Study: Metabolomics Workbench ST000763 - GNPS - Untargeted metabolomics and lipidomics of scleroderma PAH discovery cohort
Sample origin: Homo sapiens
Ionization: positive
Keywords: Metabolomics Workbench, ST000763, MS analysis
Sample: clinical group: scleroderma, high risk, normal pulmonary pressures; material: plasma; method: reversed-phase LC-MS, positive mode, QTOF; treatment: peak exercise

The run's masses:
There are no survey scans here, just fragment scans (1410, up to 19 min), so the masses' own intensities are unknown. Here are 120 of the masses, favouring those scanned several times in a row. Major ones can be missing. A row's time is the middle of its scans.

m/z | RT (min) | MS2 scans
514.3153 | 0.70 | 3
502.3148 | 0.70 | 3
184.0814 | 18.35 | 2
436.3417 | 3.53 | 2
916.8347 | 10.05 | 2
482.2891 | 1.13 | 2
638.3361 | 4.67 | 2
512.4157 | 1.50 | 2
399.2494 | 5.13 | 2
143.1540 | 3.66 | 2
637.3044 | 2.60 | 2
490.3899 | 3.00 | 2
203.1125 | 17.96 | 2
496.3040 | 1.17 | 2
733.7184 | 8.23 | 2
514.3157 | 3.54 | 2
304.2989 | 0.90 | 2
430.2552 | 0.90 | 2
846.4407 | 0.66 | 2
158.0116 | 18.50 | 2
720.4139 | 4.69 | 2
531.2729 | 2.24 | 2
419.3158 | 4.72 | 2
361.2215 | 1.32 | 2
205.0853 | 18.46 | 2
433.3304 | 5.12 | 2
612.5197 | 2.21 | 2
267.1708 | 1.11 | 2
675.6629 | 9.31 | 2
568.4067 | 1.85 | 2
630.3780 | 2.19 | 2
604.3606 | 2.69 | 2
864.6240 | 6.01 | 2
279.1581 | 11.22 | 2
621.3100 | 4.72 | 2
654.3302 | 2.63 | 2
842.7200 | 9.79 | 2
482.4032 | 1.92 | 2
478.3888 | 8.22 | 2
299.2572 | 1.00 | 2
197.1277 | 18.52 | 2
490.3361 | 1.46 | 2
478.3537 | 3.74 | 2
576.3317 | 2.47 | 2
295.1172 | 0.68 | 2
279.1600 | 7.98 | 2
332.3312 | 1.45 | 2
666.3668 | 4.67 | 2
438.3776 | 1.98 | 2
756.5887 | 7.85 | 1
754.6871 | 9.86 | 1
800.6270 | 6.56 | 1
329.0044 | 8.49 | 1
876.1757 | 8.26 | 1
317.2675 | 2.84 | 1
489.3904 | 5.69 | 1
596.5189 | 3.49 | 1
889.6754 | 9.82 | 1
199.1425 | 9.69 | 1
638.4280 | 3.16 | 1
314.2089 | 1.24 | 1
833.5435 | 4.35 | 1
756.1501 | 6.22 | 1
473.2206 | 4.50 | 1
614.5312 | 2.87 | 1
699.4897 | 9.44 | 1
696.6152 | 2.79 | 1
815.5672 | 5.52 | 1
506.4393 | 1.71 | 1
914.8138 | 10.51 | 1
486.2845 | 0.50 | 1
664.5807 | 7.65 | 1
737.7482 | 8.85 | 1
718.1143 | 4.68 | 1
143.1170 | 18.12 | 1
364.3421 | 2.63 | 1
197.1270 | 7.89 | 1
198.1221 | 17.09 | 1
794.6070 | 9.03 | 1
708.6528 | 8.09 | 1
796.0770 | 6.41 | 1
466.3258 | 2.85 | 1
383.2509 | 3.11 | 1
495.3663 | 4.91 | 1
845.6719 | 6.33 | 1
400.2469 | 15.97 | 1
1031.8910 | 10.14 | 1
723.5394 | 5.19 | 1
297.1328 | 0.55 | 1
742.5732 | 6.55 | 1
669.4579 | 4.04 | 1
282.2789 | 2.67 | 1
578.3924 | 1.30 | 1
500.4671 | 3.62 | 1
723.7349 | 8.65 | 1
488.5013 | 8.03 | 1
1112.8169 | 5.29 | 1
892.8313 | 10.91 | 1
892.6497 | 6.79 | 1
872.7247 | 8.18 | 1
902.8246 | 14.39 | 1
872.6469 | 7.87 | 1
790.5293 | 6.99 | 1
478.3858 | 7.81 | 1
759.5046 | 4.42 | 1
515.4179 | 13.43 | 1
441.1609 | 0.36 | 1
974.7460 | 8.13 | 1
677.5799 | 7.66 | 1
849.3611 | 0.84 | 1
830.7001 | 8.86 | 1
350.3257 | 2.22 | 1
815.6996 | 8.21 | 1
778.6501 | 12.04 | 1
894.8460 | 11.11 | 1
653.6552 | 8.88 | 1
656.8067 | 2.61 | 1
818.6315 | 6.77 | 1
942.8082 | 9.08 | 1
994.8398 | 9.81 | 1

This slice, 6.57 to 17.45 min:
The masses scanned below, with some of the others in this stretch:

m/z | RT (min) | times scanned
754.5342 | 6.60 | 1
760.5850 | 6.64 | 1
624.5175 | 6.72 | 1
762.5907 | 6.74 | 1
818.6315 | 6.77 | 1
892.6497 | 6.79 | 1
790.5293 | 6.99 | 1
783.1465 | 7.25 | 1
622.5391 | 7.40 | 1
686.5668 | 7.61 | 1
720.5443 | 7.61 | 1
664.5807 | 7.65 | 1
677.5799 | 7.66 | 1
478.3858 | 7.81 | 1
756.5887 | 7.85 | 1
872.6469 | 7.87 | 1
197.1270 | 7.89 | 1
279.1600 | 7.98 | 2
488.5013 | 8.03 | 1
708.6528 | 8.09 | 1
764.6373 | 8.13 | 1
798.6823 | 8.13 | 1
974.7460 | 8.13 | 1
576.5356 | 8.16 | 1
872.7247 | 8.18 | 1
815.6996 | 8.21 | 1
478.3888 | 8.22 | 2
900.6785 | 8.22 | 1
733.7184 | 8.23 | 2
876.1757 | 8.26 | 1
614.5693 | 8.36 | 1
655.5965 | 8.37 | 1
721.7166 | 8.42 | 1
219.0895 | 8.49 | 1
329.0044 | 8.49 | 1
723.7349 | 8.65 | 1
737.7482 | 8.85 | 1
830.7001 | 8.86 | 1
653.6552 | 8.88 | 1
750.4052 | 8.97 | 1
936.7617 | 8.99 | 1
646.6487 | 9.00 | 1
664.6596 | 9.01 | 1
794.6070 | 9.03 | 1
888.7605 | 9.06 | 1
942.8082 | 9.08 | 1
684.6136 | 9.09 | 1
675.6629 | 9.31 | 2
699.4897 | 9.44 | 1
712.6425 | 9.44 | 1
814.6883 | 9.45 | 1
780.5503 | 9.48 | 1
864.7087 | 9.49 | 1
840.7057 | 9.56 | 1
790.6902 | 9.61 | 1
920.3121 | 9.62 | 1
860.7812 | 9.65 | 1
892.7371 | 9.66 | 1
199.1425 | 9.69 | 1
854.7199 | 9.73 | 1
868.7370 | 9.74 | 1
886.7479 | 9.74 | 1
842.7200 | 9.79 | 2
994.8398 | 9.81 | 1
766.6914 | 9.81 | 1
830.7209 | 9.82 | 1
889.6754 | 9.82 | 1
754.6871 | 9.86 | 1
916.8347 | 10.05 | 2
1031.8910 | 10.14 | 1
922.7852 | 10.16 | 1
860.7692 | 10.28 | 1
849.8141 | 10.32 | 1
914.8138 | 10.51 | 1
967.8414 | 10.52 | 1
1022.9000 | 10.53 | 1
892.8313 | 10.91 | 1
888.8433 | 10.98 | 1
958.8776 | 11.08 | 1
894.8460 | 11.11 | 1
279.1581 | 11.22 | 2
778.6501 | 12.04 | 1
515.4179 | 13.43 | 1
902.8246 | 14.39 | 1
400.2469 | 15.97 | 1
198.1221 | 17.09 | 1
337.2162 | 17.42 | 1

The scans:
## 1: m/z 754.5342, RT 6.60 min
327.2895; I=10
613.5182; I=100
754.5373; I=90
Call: The ion is C42H77NO8P+. Likely class: Glycerophospholipids.
Peak formulas, by exact mass:
- 754.5373 precursor
- 613.5182 C40H69O4+
- 327.2895 C20H39O3+

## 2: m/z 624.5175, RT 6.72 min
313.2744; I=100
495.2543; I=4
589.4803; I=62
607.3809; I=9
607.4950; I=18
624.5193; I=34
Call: Ion C37H70NO6+, likely [M+NH4]+ of C37H66O6; structure open. Likely class: Glycerolipids.
Peak formulas, by exact mass:
- 624.5193 precursor
- 607.4950 C37H67O6+ loss of NH3
- 589.4803 C37H65O5+ loss of H2O + NH3
- 313.2744 C19H37O3+

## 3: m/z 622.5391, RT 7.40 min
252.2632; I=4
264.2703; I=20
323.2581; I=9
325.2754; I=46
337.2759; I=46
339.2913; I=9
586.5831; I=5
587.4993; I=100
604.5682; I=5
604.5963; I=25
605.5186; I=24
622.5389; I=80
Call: The ion is C38H72NO5+. A better scan would help confirm this.

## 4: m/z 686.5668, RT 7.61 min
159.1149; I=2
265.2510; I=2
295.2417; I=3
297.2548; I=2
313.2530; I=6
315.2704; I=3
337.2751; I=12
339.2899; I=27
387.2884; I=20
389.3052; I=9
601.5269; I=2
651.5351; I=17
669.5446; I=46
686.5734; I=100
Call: Lipid: DG 40:6 (C43H72O5, [M+NH4]+).
Peak formulas, by exact mass:
- 686.5734 precursor
- 669.5446 C43H73O5+ loss of NH3
- 651.5351 C43H71O4+ loss of H2O + NH3
- 389.3052 C25H41O3+
- 387.2884 C25H39O3+
- 339.2899 C21H39O3+
- 337.2751 C21H37O3+
- 313.2530 C22H33O+
- 295.2417 C22H31+

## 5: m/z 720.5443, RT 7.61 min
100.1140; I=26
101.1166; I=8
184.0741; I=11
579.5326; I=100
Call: Formula candidates: C39H80NO6P2+, score 0.14.

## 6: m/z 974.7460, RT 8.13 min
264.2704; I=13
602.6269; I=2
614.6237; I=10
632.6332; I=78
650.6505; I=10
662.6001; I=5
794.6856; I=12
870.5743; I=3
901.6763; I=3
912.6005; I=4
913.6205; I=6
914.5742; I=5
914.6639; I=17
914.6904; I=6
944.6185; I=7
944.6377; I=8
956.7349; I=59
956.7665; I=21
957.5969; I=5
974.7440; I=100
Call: Level 3: C54H103NO13 | [M+H]+ | Hex2Cer 18:1;O2/24:0 or isomer.
Peak formulas, by exact mass:
- 974.7440 precursor
- 794.6856 C48H92NO7+
- 632.6332 C42H82NO2+
- 614.6237 C42H80NO+
- 602.6269 C41H80NO+

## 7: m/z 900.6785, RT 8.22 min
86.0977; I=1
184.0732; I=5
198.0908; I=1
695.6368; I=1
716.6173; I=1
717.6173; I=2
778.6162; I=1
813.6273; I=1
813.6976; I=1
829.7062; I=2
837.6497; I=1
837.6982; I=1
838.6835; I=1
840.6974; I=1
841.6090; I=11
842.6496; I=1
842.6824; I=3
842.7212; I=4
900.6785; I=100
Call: Ion C52H96NNaO7P+, likely [M+Na]+ of C52H96NO7P; structure open.
Peak formulas, by exact mass:
- 900.6785 precursor
- 842.6496 C50H92NaO6P+•
- 841.6090 C49H87NaO7P+ loss of C3H9N
- 838.6835 C51H94NNaO4P+ loss of CH2O3
- 837.6497 C51H91NaO5P+ loss of CH5NO2
- 198.0908 C13H12NO+

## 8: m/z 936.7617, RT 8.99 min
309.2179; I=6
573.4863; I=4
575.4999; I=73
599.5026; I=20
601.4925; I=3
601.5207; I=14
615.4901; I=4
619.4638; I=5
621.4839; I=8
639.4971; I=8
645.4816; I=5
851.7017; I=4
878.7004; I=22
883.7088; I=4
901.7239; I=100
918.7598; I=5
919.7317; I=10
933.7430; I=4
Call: The ion is C57H103NNaO7+. This ion alone may not settle the call.
Peak formulas, by exact mass:
- 878.7004 C54H95NaO7+•
- 621.4839 C39H66NaO4+
- 601.5207 C39H69O4+
- 575.4999 C35H68NaO4+
- 309.2179 C20H30NaO+

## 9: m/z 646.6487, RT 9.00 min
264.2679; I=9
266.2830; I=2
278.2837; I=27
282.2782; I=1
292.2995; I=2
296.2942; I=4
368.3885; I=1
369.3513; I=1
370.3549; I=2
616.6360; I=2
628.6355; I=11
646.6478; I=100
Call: The ion is C43H84NO2+.
Peak formulas, by exact mass:
- 646.6478 precursor
- 368.3885 C24H50NO+
- 296.2942 C19H38NO+
- 292.2995 C20H38N+
- 282.2782 C18H36NO+
- 278.2837 C19H36N+
- 266.2830 C18H36N+
- 264.2679 C18H34N+

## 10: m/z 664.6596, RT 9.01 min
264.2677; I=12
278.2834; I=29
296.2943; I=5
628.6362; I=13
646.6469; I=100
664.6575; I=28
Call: Ion C43H86NO3+, likely [M+H]+ of C43H85NO3; structure open.
Peak formulas, by exact mass:
- 664.6575 precursor
- 646.6469 C43H84NO2+ loss of H2O
- 296.2943 C19H38NO+
- 278.2834 C19H36N+
- 264.2677 C18H34N+

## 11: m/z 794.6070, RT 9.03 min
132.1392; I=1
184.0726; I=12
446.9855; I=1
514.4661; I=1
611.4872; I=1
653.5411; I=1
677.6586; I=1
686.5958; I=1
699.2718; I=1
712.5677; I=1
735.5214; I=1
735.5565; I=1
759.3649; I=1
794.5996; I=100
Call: ether phosphatidylcholine; PC O-38:5; C46H84NO7P; [M+H]+.
Peak formulas, by exact mass:
- 794.5996 precursor
- 712.5677 C41H79NO6P+ loss of C5H6O
- 184.0726 C5H15NO4P+
- 132.1392 C7H18NO+

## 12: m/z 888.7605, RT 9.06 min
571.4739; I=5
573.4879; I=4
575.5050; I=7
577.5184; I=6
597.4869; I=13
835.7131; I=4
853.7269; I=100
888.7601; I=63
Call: Ion C55H102NO7+, likely [M+NH4]+ of C55H98O7; structure open. Likely class: Glycerolipids.
Peak formulas, by exact mass:
- 888.7601 precursor
- 853.7269 C55H97O6+ loss of H2O + NH3
- 577.5184 C37H69O4+
- 575.5050 C37H67O4+
- 573.4879 C37H65O4+
- 571.4739 C37H63O4+

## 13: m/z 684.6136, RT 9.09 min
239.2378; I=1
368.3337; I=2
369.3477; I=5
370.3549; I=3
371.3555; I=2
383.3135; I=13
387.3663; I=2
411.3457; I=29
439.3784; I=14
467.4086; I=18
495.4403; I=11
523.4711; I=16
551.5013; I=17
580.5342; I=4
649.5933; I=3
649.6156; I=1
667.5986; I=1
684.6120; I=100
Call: Level 3: TG 38:0 | C41H78O6 | [M+NH4]+.
Peak formulas, by exact mass:
- 684.6120 precursor
- 551.5013 C35H67O4+
- 523.4711 C33H63O4+
- 495.4403 C31H59O4+
- 467.4086 C29H55O4+
- 439.3784 C27H51O4+
- 411.3457 C25H47O4+

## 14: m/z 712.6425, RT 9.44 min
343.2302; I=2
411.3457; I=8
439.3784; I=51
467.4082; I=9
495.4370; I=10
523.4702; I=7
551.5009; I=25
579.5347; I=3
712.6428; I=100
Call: Lipid: TG 40:0 (C43H82O6, [M+NH4]+).
Peak formulas, by exact mass:
- 712.6428 precursor
- 579.5347 C37H71O4+
- 551.5009 C35H67O4+
- 523.4702 C33H63O4+
- 467.4082 C29H55O4+
- 439.3784 C27H51O4+
- 411.3457 C25H47O4+

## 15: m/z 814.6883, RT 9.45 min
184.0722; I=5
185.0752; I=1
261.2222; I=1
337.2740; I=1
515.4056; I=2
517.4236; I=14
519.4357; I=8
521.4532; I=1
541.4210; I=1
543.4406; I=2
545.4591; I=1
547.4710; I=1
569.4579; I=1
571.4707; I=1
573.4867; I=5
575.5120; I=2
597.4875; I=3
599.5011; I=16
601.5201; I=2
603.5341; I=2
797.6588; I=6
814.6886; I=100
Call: triacylglycerol; TG 48:5; C51H88O6; [M+NH4]+.
Peak formulas, by exact mass:
- 814.6886 precursor
- 603.5341 C39H71O4+
- 601.5201 C39H69O4+
- 599.5011 C39H67O4+
- 597.4875 C39H65O4+
- 573.4867 C37H65O4+
- 571.4707 C37H63O4+
- 569.4579 C37H61O4+
- 547.4710 C35H63O4+
- 545.4591 C35H61O4+
- 543.4406 C35H59O4+
- 517.4236 C33H57O4+
- 337.2740 C21H37O3+
- 261.2222 C18H29O+

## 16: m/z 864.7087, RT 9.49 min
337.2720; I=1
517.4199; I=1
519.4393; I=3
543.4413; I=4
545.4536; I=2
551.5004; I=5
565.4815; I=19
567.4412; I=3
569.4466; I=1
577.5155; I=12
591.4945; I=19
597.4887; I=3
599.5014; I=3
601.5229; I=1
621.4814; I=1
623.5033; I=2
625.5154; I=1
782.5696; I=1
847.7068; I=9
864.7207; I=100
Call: The ion is C55H94NO6+. Likely class: Glycerolipids.
Peak formulas, by exact mass:
- 847.7068 C55H93NO5+•
- 623.5033 C41H67O4+
- 599.5014 C39H67O4+
- 597.4887 C39H65O4+
- 567.4412 C37H59O4+
- 565.4815 C35H65O5+
- 543.4413 C35H59O4+
- 519.4393 C33H59O4+

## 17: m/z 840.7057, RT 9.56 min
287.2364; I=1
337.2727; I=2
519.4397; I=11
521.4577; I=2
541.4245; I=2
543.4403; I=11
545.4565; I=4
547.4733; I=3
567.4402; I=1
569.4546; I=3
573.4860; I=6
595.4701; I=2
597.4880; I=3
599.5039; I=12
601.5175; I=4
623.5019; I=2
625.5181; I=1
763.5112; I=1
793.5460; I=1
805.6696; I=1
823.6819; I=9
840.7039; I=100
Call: triacylglycerol; TG 50:6; C53H90O6; [M+NH4]+.
Peak formulas, by exact mass:
- 840.7039 precursor
- 823.6819 C53H91O6+ loss of NH3
- 805.6696 C53H89O5+ loss of H2O + NH3
- 625.5181 C41H69O4+
- 623.5019 C41H67O4+
- 601.5175 C39H69O4+
- 599.5039 C39H67O4+
- 597.4880 C39H65O4+
- 595.4701 C39H63O4+
- 573.4860 C37H65O4+
- 569.4546 C37H61O4+
- 567.4402 C37H59O4+
- 547.4733 C35H63O4+
- 545.4565 C35H61O4+
- 543.4403 C35H59O4+
- 541.4245 C35H57O4+
- 521.4577 C33H61O4+
- 519.4397 C33H59O4+
- 337.2727 C21H37O3+
- 287.2364 C20H31O+

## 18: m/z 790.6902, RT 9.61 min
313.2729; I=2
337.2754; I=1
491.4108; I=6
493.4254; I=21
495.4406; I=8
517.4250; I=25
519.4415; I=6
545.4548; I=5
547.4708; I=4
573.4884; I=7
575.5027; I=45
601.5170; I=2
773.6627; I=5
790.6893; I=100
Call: [M+NH4]+ of TG 46:3, C49H88O6 (rule-based lipid annotation).
Peak formulas, by exact mass:
- 790.6893 precursor
- 773.6627 C49H89O6+ loss of NH3
- 575.5027 C37H67O4+
- 573.4884 C37H65O4+
- 547.4708 C35H63O4+
- 545.4548 C35H61O4+
- 519.4415 C33H59O4+
- 517.4250 C33H57O4+
- 495.4406 C31H59O4+
- 493.4254 C31H57O4+
- 491.4108 C31H55O4+

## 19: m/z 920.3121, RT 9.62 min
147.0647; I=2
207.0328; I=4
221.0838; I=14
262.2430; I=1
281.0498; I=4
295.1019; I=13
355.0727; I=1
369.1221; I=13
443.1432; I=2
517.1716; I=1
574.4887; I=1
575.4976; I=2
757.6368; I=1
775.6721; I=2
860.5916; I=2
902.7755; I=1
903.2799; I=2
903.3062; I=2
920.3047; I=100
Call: Likely siloxane background ion.

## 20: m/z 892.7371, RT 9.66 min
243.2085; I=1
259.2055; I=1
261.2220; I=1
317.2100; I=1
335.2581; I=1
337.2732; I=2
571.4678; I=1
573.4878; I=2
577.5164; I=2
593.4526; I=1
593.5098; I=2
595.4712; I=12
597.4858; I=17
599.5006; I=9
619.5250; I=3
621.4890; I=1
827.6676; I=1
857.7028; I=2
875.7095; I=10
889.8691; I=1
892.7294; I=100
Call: Lipid: TG 54:8 (C57H94O6, [M+NH4]+). Only the total of carbons and double bonds is known.
Peak formulas, by exact mass:
- 892.7294 precursor
- 875.7095 C57H95O6+ loss of NH3
- 857.7028 C57H93O5+ loss of H2O + NH3
- 621.4890 C41H65O4+
- 597.4858 C39H65O4+
- 595.4712 C39H63O4+
- 577.5164 C37H69O4+
- 573.4878 C37H65O4+
- 337.2732 C21H37O3+
- 261.2220 C18H29O+
- 259.2055 C18H27O+

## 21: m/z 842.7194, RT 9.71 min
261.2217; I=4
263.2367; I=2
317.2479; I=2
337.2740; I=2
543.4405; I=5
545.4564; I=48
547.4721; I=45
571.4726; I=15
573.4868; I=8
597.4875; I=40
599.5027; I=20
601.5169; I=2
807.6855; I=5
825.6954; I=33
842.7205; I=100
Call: [M+NH4]+ of TG 50:5, C53H92O6 (rule-based lipid annotation).
Peak formulas, by exact mass:
- 842.7205 precursor
- 825.6954 C53H93O6+ loss of NH3
- 807.6855 C53H91O5+ loss of H2O + NH3
- 601.5169 C39H69O4+
- 599.5027 C39H67O4+
- 597.4875 C39H65O4+
- 573.4868 C37H65O4+
- 571.4726 C37H63O4+
- 547.4721 C35H63O4+
- 545.4564 C35H61O4+
- 543.4405 C35H59O4+
- 337.2740 C21H37O3+
- 261.2217 C18H29O+

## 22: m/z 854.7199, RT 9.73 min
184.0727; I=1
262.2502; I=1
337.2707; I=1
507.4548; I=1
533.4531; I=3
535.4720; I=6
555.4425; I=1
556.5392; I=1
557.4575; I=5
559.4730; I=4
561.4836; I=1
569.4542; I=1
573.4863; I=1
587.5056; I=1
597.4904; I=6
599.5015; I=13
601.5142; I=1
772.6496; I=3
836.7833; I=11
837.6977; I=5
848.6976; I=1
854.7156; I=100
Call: triacylglycerol; TG 51:6; C54H92O6; [M+NH4]+.
Peak formulas, by exact mass:
- 854.7156 precursor
- 837.6977 C54H93O6+ loss of NH3
- 599.5015 C39H67O4+
- 597.4904 C39H65O4+
- 587.5056 C38H67O4+
- 573.4863 C37H65O4+
- 569.4542 C37H61O4+
- 559.4730 C36H63O4+
- 557.4575 C36H61O4+
- 555.4425 C36H59O4+
- 535.4720 C34H63O4+
- 507.4548 C36H59O+

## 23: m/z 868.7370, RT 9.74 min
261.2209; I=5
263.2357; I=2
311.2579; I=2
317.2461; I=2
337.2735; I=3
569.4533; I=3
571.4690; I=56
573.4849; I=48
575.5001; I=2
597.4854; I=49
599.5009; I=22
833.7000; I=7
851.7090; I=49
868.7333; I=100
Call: Lipid: TG 52:6 (C55H94O6, [M+NH4]+). Sum composition; the individual chains are not resolved.
Peak formulas, by exact mass:
- 868.7333 precursor
- 851.7090 C55H95O6+ loss of NH3
- 833.7000 C55H93O5+ loss of H2O + NH3
- 599.5009 C39H67O4+
- 597.4854 C39H65O4+
- 337.2735 C21H37O3+
- 261.2209 C18H29O+

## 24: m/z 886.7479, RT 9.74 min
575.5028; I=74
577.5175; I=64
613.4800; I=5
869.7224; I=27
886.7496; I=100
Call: Best ion formula, uncertain: C55H100NO7+.
Peak formulas, by exact mass:
- 886.7496 precursor
- 869.7224 C55H97O7+ loss of NH3
- 613.4800 C39H65O5+
- 577.5175 C37H69O4+
- 575.5028 C37H67O4+

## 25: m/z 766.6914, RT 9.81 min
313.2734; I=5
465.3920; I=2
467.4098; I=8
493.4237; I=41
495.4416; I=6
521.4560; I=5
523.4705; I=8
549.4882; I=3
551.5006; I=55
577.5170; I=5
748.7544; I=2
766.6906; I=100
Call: Lipid: TG 44:1 (C47H88O6, [M+NH4]+).
Peak formulas, by exact mass:
- 766.6906 precursor
- 577.5170 C37H69O4+
- 549.4882 C35H65O4+
- 523.4705 C33H63O4+
- 521.4560 C33H61O4+
- 495.4416 C31H59O4+
- 493.4237 C31H57O4+
- 467.4098 C29H55O4+
- 313.2734 C19H37O3+

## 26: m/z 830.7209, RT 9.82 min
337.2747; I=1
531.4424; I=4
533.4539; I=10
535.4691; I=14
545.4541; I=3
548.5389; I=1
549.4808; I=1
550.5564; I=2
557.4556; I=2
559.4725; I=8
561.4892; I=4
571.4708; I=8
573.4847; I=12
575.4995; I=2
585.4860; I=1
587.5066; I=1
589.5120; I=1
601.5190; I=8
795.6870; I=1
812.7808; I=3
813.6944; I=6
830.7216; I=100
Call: triacylglycerol; TG 49:4; C52H92O6; [M+NH4]+.
Peak formulas, by exact mass:
- 830.7216 precursor
- 813.6944 C52H93O6+ loss of NH3
- 795.6870 C52H91O5+ loss of H2O + NH3
- 601.5190 C39H69O4+
- 587.5066 C38H67O4+
- 585.4860 C38H65O4+
- 571.4708 C37H63O4+
- 561.4892 C36H65O4+
- 559.4725 C36H63O4+
- 557.4556 C36H61O4+
- 550.5564 C36H72NO2+
- 548.5389 C36H70NO2+
- 545.4541 C35H61O4+
- 531.4424 C34H59O4+
- 337.2747 C21H37O3+

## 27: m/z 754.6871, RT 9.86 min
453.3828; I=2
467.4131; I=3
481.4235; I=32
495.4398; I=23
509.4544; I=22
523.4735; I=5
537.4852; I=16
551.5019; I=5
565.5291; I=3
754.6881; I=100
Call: [M+NH4]+ of TG 43:0, C46H88O6 (rule-based lipid annotation). Sum composition; the individual chains are not resolved.
Peak formulas, by exact mass:
- 754.6881 precursor
- 551.5019 C35H67O4+
- 523.4735 C33H63O4+
- 509.4544 C32H61O4+
- 495.4398 C31H59O4+
- 481.4235 C30H57O4+

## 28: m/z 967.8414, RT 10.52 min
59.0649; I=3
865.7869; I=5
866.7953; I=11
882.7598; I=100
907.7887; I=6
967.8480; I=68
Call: Best ion formula, uncertain: C61H111N2O6+. This ion alone may not settle the call.

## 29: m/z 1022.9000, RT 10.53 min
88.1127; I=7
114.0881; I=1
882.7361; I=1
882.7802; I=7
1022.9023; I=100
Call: Best ion formula, uncertain: C66H118NO6+. The selected precursor is its M+2 isotope peak.

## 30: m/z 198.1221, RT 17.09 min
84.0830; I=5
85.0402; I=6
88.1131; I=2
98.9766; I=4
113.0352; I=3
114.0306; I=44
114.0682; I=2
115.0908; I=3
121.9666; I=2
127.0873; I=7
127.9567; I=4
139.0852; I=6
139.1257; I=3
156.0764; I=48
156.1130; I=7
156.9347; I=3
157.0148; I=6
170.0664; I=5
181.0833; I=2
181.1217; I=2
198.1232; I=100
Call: Ion C9H16N3O2+, likely [M+H]+ of C9H15N3O2; structure open.
Peak formulas, by exact mass:
- 198.1232 precursor
- 156.1130 C7H14N3O+ loss of C2H2O
- 156.0764 C6H10N3O2+ loss of C3H6
- 127.0873 C6H11N2O+ loss of C3H5NO
- 114.0306 C3H4N3O2+ loss of C6H12
- 113.0352 C4H5N2O2+ loss of C5H11N
- 88.1131 C5H14N+
- 85.0402 C3H5N2O+

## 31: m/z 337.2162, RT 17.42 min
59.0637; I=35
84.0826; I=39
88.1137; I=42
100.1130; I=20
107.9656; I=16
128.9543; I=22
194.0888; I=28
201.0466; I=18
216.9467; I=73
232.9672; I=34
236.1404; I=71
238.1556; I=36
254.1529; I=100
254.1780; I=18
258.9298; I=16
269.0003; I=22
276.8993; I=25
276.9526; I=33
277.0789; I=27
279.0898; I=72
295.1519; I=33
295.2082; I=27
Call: By mass alone: 100.1130 C6H14N+.

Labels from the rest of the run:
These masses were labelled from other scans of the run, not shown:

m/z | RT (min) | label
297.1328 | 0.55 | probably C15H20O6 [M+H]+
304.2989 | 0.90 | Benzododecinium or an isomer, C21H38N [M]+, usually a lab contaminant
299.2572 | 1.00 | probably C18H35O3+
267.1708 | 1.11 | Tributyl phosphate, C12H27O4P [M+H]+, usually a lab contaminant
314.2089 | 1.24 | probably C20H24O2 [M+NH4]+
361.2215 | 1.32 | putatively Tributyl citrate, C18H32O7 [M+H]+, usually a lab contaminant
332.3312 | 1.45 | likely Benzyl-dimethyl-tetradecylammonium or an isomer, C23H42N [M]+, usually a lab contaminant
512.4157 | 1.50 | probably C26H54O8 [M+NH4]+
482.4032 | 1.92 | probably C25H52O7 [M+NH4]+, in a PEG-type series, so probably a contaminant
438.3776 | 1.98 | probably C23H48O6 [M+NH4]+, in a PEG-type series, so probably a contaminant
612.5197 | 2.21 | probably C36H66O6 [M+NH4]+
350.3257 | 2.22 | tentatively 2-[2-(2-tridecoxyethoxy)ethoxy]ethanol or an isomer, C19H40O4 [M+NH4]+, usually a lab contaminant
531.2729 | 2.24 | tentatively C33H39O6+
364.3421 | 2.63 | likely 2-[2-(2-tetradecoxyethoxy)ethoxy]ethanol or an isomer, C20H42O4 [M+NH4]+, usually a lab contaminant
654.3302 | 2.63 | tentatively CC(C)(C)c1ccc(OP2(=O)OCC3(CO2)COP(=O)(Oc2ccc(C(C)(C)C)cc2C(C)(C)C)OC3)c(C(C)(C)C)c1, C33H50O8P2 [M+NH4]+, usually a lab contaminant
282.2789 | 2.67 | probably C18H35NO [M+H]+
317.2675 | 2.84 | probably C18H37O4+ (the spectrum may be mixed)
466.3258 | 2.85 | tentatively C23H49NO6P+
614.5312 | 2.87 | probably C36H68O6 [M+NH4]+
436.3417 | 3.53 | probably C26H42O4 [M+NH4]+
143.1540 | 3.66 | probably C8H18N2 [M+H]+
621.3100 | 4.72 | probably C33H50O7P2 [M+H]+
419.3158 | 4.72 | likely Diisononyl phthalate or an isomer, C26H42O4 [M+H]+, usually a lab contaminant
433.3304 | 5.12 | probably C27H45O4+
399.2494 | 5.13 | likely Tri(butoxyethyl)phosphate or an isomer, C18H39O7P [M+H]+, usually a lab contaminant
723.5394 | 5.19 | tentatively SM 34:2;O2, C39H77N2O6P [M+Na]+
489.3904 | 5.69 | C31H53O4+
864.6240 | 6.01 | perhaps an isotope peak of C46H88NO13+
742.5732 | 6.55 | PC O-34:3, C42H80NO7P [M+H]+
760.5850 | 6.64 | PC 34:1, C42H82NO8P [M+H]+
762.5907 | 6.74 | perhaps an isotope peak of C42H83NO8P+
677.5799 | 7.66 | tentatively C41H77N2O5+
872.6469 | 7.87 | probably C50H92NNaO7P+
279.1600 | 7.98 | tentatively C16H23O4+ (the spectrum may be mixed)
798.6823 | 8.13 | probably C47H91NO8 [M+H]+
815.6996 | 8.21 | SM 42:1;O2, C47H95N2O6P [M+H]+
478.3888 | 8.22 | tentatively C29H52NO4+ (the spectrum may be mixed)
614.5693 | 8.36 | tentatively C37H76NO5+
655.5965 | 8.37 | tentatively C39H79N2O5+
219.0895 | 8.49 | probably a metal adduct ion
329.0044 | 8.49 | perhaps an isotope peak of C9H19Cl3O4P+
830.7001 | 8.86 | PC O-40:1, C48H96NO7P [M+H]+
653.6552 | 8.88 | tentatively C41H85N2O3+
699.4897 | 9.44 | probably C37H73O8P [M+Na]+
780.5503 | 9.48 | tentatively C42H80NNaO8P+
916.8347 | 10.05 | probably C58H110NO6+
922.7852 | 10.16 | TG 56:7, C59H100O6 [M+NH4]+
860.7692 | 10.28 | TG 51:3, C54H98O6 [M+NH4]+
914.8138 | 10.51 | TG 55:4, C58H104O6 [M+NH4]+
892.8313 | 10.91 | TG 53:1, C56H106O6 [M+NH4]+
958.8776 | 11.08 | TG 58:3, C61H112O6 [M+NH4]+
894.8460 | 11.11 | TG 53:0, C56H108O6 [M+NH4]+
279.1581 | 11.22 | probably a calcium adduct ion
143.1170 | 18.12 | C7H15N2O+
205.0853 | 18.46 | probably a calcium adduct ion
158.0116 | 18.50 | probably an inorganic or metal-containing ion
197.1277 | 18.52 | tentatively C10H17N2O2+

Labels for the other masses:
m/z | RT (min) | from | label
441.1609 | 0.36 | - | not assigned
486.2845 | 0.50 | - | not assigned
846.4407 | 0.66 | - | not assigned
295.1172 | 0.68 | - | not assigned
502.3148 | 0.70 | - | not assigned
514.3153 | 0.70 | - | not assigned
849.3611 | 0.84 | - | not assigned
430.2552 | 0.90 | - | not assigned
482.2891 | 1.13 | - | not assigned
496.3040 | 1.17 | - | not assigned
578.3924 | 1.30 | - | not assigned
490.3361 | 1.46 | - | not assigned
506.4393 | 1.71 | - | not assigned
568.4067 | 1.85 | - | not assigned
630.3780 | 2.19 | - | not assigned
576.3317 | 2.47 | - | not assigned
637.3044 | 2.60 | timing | probably [M+H]+ of the molecule that gives 654.3302 (C33H50O8P2), usually a lab contaminant
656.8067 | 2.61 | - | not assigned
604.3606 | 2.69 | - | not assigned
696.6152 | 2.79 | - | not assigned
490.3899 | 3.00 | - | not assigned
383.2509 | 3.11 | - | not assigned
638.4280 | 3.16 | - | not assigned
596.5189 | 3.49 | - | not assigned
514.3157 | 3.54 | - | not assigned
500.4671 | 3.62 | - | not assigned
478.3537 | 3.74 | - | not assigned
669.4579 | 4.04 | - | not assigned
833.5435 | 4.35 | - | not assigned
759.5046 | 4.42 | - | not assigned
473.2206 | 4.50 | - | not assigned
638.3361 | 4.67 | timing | probably [M+NH4]+ of the molecule that gives 621.3100 (C33H50O7P2)
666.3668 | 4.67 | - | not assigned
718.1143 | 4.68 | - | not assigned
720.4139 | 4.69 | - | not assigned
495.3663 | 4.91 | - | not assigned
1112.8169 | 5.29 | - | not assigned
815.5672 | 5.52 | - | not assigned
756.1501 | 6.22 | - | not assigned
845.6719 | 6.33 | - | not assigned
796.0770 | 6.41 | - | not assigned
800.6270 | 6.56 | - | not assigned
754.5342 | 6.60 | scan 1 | C42H77NO8P+
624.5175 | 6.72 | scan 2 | probably C37H66O6 [M+NH4]+
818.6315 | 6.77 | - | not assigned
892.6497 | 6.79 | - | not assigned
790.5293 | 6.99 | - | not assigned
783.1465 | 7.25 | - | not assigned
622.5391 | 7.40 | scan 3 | probably C38H72NO5+
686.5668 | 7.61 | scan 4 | DG 40:6, C43H72O5 [M+NH4]+
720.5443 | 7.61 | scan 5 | not assigned
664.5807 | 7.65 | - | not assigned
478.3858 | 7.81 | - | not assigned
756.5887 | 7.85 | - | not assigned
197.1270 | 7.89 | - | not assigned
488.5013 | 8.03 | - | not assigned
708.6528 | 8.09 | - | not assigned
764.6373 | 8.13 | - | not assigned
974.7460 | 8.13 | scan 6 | tentatively Hex2Cer 18:1;O2/24:0 or an isomer, C54H103NO13 [M+H]+
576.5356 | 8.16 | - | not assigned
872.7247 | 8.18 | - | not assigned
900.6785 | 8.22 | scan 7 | probably C52H96NO7P [M+Na]+
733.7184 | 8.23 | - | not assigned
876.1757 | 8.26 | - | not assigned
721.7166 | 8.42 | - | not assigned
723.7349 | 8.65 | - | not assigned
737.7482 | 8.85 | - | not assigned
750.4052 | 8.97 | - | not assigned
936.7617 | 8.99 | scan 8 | probably C57H103NNaO7+
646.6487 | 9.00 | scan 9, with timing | probably [M+H-H2O]+ of the molecule that gives 664.6596 (C43H85NO3)
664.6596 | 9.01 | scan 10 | probably C43H85NO3 [M+H]+
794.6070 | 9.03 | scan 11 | PC O-38:5, C46H84NO7P [M+H]+
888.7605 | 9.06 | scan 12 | probably C55H98O7 [M+NH4]+
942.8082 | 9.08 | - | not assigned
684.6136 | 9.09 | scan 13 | TG 38:0, C41H78O6 [M+NH4]+
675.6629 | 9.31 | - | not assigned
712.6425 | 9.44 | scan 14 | TG 40:0, C43H82O6 [M+NH4]+
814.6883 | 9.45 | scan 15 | TG 48:5, C51H88O6 [M+NH4]+
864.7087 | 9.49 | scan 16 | C55H94NO6+
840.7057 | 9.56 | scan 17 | TG 50:6, C53H90O6 [M+NH4]+
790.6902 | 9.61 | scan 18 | TG 46:3, C49H88O6 [M+NH4]+
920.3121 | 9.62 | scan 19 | probably a siloxane background ion
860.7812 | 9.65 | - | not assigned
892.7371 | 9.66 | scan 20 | TG 54:8, C57H94O6 [M+NH4]+
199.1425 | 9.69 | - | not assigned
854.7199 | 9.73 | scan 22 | TG 51:6, C54H92O6 [M+NH4]+
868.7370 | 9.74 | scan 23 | TG 52:6, C55H94O6 [M+NH4]+
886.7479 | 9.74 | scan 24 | tentatively C55H100NO7+
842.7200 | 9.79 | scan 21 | TG 50:5, C53H92O6 [M+NH4]+
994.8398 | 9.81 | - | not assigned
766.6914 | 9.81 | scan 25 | TG 44:1, C47H88O6 [M+NH4]+
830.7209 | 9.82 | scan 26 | TG 49:4, C52H92O6 [M+NH4]+
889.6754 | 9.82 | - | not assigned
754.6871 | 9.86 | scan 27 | TG 43:0, C46H88O6 [M+NH4]+
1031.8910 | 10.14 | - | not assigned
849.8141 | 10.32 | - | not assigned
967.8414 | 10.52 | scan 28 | tentatively C61H111N2O6+
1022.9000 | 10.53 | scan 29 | perhaps an isotope peak of C66H118NO6+
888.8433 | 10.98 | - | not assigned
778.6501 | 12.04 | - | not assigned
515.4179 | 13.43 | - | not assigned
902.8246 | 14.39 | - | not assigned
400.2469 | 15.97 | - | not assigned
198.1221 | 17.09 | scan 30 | probably C9H15N3O2 [M+H]+
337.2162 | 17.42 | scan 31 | not assigned
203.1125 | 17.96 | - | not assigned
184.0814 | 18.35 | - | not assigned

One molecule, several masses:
- At 2.63 min, 2 masses probably come from one molecule, tentatively CC(C)(C)c1ccc(OP2(=O)OCC3(CO2)COP(=O)(Oc2ccc(C(C)(C)C)cc2C(C)(C)C)OC3)c(C(C)(C)C)c1 (C33H50O8P2), usually a lab contaminant: 654.3302 [M+NH4]+ and 637.3044 [M+H]+.
- At 4.72 min, 2 masses probably come from one molecule, C33H50O7P2: 621.3100 [M+H]+ and 638.3361 [M+NH4]+.
- At 9.01 min, 2 masses probably come from one molecule, C43H85NO3: 664.6596 [M+H]+ and 646.6487 [M+H-H2O]+.